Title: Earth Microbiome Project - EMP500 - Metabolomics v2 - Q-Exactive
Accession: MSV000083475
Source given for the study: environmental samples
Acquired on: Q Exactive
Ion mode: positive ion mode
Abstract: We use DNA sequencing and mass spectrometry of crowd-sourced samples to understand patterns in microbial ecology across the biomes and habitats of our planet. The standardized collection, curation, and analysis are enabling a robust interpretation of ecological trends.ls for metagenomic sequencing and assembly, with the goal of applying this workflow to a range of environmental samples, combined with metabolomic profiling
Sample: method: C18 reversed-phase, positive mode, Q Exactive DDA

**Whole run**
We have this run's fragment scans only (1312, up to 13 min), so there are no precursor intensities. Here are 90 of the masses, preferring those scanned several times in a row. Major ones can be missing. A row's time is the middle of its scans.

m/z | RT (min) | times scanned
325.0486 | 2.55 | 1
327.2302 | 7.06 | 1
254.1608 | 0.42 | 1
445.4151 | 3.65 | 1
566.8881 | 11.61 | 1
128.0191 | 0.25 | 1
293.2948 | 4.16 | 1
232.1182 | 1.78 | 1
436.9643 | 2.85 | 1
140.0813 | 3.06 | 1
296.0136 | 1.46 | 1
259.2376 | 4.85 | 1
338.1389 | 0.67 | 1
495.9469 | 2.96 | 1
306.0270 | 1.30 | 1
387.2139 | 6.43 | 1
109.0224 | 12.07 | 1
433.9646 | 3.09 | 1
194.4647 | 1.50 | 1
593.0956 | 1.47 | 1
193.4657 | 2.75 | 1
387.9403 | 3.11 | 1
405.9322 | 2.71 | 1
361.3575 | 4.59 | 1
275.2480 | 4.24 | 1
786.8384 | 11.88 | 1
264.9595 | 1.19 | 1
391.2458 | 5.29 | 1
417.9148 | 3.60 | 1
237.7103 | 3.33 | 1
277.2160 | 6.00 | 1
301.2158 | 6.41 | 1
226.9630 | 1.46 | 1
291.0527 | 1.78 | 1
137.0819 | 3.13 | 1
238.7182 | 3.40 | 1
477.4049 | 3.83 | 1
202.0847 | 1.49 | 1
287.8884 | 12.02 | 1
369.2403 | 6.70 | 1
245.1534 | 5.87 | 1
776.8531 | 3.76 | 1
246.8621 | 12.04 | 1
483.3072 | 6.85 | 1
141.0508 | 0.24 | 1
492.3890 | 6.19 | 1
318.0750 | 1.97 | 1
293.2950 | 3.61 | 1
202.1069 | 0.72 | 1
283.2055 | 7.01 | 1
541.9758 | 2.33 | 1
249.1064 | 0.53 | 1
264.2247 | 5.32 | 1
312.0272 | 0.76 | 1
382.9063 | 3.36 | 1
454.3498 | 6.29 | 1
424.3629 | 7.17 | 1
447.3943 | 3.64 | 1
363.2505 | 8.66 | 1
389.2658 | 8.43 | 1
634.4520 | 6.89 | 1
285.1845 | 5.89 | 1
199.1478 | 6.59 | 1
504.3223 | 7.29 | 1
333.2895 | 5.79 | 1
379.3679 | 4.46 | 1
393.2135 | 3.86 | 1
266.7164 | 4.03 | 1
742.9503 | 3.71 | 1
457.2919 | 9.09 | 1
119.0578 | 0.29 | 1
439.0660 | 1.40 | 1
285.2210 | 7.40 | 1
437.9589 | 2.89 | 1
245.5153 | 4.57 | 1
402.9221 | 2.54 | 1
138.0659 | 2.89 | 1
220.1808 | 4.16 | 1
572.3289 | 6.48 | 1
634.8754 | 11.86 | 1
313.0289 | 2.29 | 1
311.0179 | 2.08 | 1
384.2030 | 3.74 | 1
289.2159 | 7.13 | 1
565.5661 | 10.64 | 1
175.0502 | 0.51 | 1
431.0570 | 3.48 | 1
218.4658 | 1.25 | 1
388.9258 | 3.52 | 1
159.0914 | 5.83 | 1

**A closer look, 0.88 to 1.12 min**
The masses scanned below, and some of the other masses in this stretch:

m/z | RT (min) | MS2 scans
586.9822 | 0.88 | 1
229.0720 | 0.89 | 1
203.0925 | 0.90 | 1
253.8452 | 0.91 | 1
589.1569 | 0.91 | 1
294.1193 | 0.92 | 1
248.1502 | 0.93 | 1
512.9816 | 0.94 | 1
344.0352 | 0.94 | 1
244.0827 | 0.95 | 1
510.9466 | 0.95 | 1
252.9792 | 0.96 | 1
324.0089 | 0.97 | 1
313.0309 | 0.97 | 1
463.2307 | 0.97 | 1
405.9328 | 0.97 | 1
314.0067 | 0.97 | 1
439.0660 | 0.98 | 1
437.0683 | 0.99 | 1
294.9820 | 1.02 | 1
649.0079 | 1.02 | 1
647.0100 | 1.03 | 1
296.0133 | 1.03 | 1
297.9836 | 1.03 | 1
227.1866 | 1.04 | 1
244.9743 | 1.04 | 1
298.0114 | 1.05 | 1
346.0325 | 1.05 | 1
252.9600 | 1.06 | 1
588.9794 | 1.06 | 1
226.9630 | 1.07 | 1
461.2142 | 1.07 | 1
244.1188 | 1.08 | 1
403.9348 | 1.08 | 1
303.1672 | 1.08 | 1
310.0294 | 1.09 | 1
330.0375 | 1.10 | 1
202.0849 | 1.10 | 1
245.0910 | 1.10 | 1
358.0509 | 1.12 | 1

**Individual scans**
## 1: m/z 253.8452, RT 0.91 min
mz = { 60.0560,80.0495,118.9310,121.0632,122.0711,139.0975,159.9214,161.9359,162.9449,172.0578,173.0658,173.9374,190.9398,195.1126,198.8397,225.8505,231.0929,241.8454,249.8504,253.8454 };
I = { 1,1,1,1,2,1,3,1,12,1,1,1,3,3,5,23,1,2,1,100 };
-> Likely inorganic or metal-containing ion. (p = 0.80)

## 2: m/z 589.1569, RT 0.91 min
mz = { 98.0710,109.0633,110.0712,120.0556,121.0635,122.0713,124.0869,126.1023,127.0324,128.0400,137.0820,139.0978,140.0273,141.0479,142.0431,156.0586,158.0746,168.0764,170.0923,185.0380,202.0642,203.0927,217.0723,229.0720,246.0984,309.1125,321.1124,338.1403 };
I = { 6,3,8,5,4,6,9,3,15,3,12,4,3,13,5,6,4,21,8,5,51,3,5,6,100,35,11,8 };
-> Small ions: 170.0923 C7H12N3O2+, 168.0764 C7H10N3O2+, 137.0820 C6H9N4+, 124.0869 C6H10N3+, 122.0713 C6H8N3+, 120.0556 C6H6N3+, 110.0712 C5H8N3+, 98.0710 C4H8N3+. No confident formula. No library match.

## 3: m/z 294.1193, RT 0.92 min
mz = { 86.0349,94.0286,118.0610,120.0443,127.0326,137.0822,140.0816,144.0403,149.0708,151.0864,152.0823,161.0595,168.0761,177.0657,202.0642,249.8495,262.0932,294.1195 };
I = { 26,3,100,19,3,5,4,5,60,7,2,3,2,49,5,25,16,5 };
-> Best ion formula, uncertain: C12H16N5O4+. This ion alone may not settle the call. (p = 0.63).
Fragment ions: m/z 294.1195 C12H16N5O4+ precursor | m/z 262.0932 C11H12N5O3+ (CH4O lost) | m/z 177.0657 C9H9N2O2+ (C3H7N3O2 lost) | m/z 151.0864 C8H11N2O+ (C4H5N3O3 lost) | m/z 149.0708 C8H9N2O+ (C4H7N3O3 lost) | m/z 144.0403 C4H6N3O3+ (C8H10N2O lost) | m/z 137.0822 C6H9N4+ (C6H7NO4 lost) | m/z 120.0443 C7H6NO+ (C5H10N4O3 lost) | m/z 118.0610 C3H8N3O2+ (C9H8N2O2 lost)

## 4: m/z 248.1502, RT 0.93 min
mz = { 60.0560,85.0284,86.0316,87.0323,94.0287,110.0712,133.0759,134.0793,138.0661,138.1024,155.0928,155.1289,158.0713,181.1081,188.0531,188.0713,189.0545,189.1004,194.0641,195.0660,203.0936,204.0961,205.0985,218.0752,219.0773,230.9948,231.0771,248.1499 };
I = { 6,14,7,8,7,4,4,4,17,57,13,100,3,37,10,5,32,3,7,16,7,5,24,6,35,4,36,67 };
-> Small ions: 155.1289 C7H15N4+, 155.0928 C6H11N4O+, 138.1024 C7H12N3+, 138.0661 C6H8N3O+, 85.0284 C4H5O2+. Tentative formulas, best first: C12H18N5O+, score 0.08. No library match.

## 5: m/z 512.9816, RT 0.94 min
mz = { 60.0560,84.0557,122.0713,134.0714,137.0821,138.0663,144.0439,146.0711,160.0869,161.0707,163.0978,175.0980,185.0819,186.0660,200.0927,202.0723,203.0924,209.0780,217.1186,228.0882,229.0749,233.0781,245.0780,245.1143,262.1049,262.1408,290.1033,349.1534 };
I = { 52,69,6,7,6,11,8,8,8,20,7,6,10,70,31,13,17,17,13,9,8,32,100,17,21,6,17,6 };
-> Small ions: 163.0978 C8H11N4+, 160.0869 C9H10N3+, 146.0711 C8H8N3+, 144.0439 C9H6NO+, 138.0663 C6H8N3O+, 137.0821 C6H9N4+, 134.0714 C7H8N3+, 122.0713 C6H8N3+, 84.0557 C3H6N3+. No confident formula. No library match.

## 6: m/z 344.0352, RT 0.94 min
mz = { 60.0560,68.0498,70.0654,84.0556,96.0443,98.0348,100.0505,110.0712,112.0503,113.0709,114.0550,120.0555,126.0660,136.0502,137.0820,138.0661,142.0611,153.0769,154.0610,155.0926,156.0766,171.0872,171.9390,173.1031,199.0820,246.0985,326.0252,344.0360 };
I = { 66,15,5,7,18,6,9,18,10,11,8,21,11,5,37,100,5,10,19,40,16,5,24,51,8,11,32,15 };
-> Ion C11H15BrN5O3+, likely [M+H]+ of C11H14BrN5O3; structure open. (p = 0.98). Likely class: Carboxylic acids and derivatives.
Chance of each structure for C11H14BrN5O3 [M+H]+: N=C1NC(=O)C(CC(O)CNC(=O)c2cc(Br)c[nH]2)N1 (in silico): 13% | none of these: 87%
Fragment ions: m/z 344.0360 C11H15BrN5O3+ precursor | m/z 326.0252 C11H13BrN5O2+ (H2O lost) | m/z 246.0985 C11H12N5O2+ | m/z 199.0820 C7H11N4O3+ (C4H4BrN lost) | m/z 173.1031 C6H13N4O2+ (C5H2BrNO lost) | m/z 171.9390 C5H3BrNO+ (C6H12N4O2 lost) | m/z 171.0872 C6H11N4O2+ (C5H4BrNO lost) | m/z 156.0766 C6H10N3O2+ (C5H5BrN2O lost) | m/z 155.0926 C6H11N4O+ (C5H4BrNO2 lost) | m/z 154.0610 C6H8N3O2+ (C5H7BrN2O lost) | m/z 153.0769 C6H9N4O+ (C5H6BrNO2 lost) | m/z 142.0611 C5H8N3O2+ | m/z 138.0661 C6H8N3O+ | m/z 137.0820 C6H9N4+ | m/z 136.0502 C6H6N3O+ | m/z 126.0660 C5H8N3O+ | m/z 120.0555 C6H6N3+ | m/z 114.0550 C5H8NO2+ | m/z 113.0709 C5H9N2O+ | m/z 112.0503 C4H6N3O+ | m/z 110.0712 C5H8N3+ | m/z 100.0505 C3H6N3O+ | m/z 98.0348 C3H4N3O+ | m/z 96.0443 C5H6NO+ | m/z 84.0556 C3H6N3+ | m/z 70.0654 C4H8N+ | m/z 68.0498 C4H6N+

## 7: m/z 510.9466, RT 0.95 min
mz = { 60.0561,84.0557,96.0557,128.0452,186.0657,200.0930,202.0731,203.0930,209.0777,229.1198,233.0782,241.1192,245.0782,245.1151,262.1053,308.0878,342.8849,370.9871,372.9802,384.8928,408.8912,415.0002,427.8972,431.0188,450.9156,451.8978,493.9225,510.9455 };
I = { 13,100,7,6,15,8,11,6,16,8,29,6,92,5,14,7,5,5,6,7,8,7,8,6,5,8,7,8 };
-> Small ions: 96.0557 C4H6N3+, 84.0557 C3H6N3+. No confident formula. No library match.

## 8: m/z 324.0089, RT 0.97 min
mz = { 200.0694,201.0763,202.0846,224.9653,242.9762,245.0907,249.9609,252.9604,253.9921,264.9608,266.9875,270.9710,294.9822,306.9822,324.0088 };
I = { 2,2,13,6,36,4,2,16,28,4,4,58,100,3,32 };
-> Ion C11H11BrN5O2+, likely [M+H]+ of C11H10BrN5O2; structure open. (p = 0.97). Likely class: Pyrroloazepines.
Chance of each structure for C11H10BrN5O2 [M+H]+: 10Z-Hymenialdisine, NC1=NC(=O)C(=C2CCNC(=O)c3[nH]c(Br)cc32)N1: 29% | Nc1nc(O)c(C2=CCNC(=O)c3[nH]cc(Br)c32)[nH]1: 12% | none of these: 59%
Fragment ions: m/z 324.0088 C11H11BrN5O2+ precursor | m/z 294.9822 C10H8BrN4O2+ (CH3N lost) | m/z 253.9921 C9H9BrN3O+ (C2H2N2O lost) | m/z 252.9604 C9H6BrN2O2+ (C2H5N3 lost) | m/z 242.9762 C8H8BrN2O2+ (C3H3N3 lost) | m/z 224.9653 C8H6BrN2O+ (C3H5N3O lost) | m/z 202.0846 C10H10N4O+•

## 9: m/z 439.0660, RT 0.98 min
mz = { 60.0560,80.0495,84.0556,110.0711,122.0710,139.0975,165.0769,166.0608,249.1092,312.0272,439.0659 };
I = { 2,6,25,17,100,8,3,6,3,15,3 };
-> Small ions: 139.0975 C6H11N4+, 122.0710 C6H8N3+, 110.0711 C5H8N3+, 84.0556 C3H6N3+, 80.0495 C5H6N+. No confident formula. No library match.

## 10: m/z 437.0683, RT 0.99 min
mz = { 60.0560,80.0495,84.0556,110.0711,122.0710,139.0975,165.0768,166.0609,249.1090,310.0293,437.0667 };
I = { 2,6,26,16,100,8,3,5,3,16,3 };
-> Small ions: 139.0975 C6H11N4+, 122.0710 C6H8N3+, 110.0711 C5H8N3+, 84.0556 C3H6N3+, 80.0495 C5H6N+. Tentative formulas, best first: C15H13N6O10+, score 0.17. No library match.

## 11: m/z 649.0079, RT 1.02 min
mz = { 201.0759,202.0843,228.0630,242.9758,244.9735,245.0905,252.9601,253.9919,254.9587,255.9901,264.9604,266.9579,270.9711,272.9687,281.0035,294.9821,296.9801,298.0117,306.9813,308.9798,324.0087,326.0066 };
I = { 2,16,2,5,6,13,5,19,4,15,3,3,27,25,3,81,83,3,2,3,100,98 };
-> Best ion formula, uncertain: C22H21Br2N10O4+. The selected precursor is its M+2 isotope peak. (p = 0.81)

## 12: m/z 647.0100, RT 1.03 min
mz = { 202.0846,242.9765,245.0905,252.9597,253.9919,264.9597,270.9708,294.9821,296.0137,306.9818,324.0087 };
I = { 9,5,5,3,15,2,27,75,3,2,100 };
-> Ion formula C22H21Br2N10O4+; adduct and structure open. (p = 0.98). Likely class: Pyrroloazepines.
Fragment ions: m/z 324.0087 C11H11BrN5O2+ | m/z 294.9821 C10H8BrN4O2+ | m/z 270.9708 C9H8BrN2O3+ | m/z 253.9919 C9H9BrN3O+ | m/z 242.9765 C8H8BrN2O2+

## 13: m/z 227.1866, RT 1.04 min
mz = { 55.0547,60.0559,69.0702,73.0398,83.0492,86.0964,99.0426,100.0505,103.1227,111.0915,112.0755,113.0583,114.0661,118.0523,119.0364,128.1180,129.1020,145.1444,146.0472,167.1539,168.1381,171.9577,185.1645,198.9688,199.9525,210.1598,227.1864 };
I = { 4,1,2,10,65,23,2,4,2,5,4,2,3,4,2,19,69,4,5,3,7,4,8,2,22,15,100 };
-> Ion C11H23N4O+, likely [M+H]+ of C11H22N4O; structure open. (p = 0.98).
Chance of each structure for C11H22N4O [M+H]+: CC(C)=CC(=O)NCCCCCNC(=N)N (in silico): 15% | none of these: 85%
Fragment ions: m/z 227.1864 C11H23N4O+ precursor | m/z 210.1598 C11H20N3O+ (NH3 lost) | m/z 185.1645 C10H21N2O+ (CH2N2 lost) | m/z 168.1381 C10H18NO+ (CH5N3 lost) | m/z 145.1444 C6H17N4+ (C5H6O lost) | m/z 129.1020 C6H13N2O+ (C5H10N2 lost) | m/z 128.1180 C6H14N3+ (C5H9NO lost) | m/z 114.0661 C4H8N3O+ (C7H15N lost) | m/z 112.0755 C6H10NO+ (C5H13N3 lost) | m/z 111.0915 C6H11N2+ (C5H12N2O lost) | m/z 100.0505 C3H6N3O+ (C8H17N lost) | m/z 86.0964 C5H12N+ (C6H11N3O lost) | m/z 83.0492 C5H7O+ (C6H16N4 lost) | m/z 73.0398 C2H5N2O+ (C9H18N2 lost) | m/z 55.0547 C4H7+ (C7H16N4O lost)

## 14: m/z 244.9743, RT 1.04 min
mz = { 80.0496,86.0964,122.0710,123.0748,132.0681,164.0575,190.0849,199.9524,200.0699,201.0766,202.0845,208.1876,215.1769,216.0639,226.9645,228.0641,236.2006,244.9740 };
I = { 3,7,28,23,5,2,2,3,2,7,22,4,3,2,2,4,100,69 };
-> No confident formula. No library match.

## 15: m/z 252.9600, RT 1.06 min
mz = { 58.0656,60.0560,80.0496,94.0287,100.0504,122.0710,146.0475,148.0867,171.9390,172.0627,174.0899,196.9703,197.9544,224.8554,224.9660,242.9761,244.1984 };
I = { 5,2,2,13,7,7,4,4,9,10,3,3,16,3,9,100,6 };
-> No confident formula. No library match.

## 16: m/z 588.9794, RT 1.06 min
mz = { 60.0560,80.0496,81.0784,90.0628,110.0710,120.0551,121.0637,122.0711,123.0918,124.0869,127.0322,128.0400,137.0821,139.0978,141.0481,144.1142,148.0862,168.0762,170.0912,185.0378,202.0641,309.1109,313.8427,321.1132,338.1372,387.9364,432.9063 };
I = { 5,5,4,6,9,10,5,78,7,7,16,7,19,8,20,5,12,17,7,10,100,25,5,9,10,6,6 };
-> Small ions: 168.0762 C7H10N3O2+, 139.0978 C6H11N4+, 137.0821 C6H9N4+, 124.0869 C6H10N3+, 123.0918 C7H11N2+, 122.0711 C6H8N3+, 120.0551 C6H6N3+, 110.0710 C5H8N3+. No confident formula. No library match.

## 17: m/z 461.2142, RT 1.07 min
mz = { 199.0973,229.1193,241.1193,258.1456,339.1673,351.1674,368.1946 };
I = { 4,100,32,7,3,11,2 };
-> No confident formula. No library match.

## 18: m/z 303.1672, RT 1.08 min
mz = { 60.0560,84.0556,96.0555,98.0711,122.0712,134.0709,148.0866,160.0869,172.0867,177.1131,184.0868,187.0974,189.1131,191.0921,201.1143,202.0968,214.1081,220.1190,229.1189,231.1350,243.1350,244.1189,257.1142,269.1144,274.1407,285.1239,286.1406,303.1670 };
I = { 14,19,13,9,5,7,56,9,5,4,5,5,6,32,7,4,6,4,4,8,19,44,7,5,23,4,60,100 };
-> Ion C13H19N8O+, likely [M+H]+ of C13H18N8O; structure open. (p = 0.81).
Fragment ions: m/z 303.1670 C13H19N8O+ precursor | m/z 286.1406 C13H16N7O+ (NH3 lost) | m/z 274.1407 C12H16N7O+ (CH3N lost) | m/z 257.1142 C12H13N6O+ (CH6N2 lost) | m/z 244.1189 C12H14N5O+ (CH5N3 lost) | m/z 243.1350 C12H15N6+ (CH4N2O lost) | m/z 231.1350 C11H15N6+ (C2H4N2O lost) | m/z 229.1189 C11H13N6+ (C2H6N2O lost) | m/z 220.1190 C10H14N5O+ (C3H5N3 lost) | m/z 214.1081 C11H12N5+ (C2H7N3O lost) | m/z 191.0921 C9H11N4O+ (C4H8N4 lost) | m/z 189.1131 C10H13N4+ (C3H6N4O lost) | m/z 187.0974 C10H11N4+ (C3H8N4O lost) | m/z 172.0867 C10H10N3+ (C3H9N5O lost) | m/z 160.0869 C9H10N3+ (C4H9N5O lost) | m/z 148.0866 C8H10N3+ (C5H9N5O lost) | m/z 134.0709 C7H8N3+ (C6H11N5O lost) | m/z 122.0712 C6H8N3+ (C7H11N5O lost) | m/z 98.0711 C4H8N3+ | m/z 96.0555 C4H6N3+ | m/z 84.0556 C3H6N3+

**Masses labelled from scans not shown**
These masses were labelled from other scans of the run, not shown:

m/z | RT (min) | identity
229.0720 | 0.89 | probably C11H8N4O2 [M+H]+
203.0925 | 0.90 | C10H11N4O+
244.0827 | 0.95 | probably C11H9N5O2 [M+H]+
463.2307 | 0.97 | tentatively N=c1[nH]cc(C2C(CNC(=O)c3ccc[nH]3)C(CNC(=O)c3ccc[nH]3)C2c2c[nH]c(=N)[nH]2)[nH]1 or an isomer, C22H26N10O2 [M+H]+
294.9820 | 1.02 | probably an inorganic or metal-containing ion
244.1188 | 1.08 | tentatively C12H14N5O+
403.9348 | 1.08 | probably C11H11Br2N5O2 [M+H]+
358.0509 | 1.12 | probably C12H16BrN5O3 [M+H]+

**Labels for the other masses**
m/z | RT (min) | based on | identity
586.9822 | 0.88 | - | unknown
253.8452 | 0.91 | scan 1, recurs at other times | probably an inorganic or metal-containing ion (perhaps background, or a peak's tail)
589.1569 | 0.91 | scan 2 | unknown
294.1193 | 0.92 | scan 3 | tentatively C12H16N5O4+
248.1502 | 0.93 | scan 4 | unknown
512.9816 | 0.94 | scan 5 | unknown
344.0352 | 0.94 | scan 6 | probably C11H14BrN5O3 [M+H]+
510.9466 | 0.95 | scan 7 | unknown
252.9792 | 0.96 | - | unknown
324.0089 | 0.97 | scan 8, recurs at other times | probably C11H10BrN5O2 [M+H]+ (perhaps background, or a peak's tail)
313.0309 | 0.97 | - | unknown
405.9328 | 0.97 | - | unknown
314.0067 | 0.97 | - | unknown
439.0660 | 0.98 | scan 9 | unknown
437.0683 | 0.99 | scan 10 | unknown
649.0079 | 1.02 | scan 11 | perhaps an isotope peak of C22H21Br2N10O4+
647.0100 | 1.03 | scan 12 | C22H21Br2N10O4+
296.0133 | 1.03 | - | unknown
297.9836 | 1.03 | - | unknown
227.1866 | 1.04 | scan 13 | probably C11H22N4O [M+H]+
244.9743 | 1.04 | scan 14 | unknown
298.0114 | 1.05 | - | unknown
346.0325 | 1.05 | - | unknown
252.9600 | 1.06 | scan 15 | unknown
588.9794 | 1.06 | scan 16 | unknown
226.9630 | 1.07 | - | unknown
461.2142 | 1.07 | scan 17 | unknown
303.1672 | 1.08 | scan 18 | probably C13H18N8O [M+H]+
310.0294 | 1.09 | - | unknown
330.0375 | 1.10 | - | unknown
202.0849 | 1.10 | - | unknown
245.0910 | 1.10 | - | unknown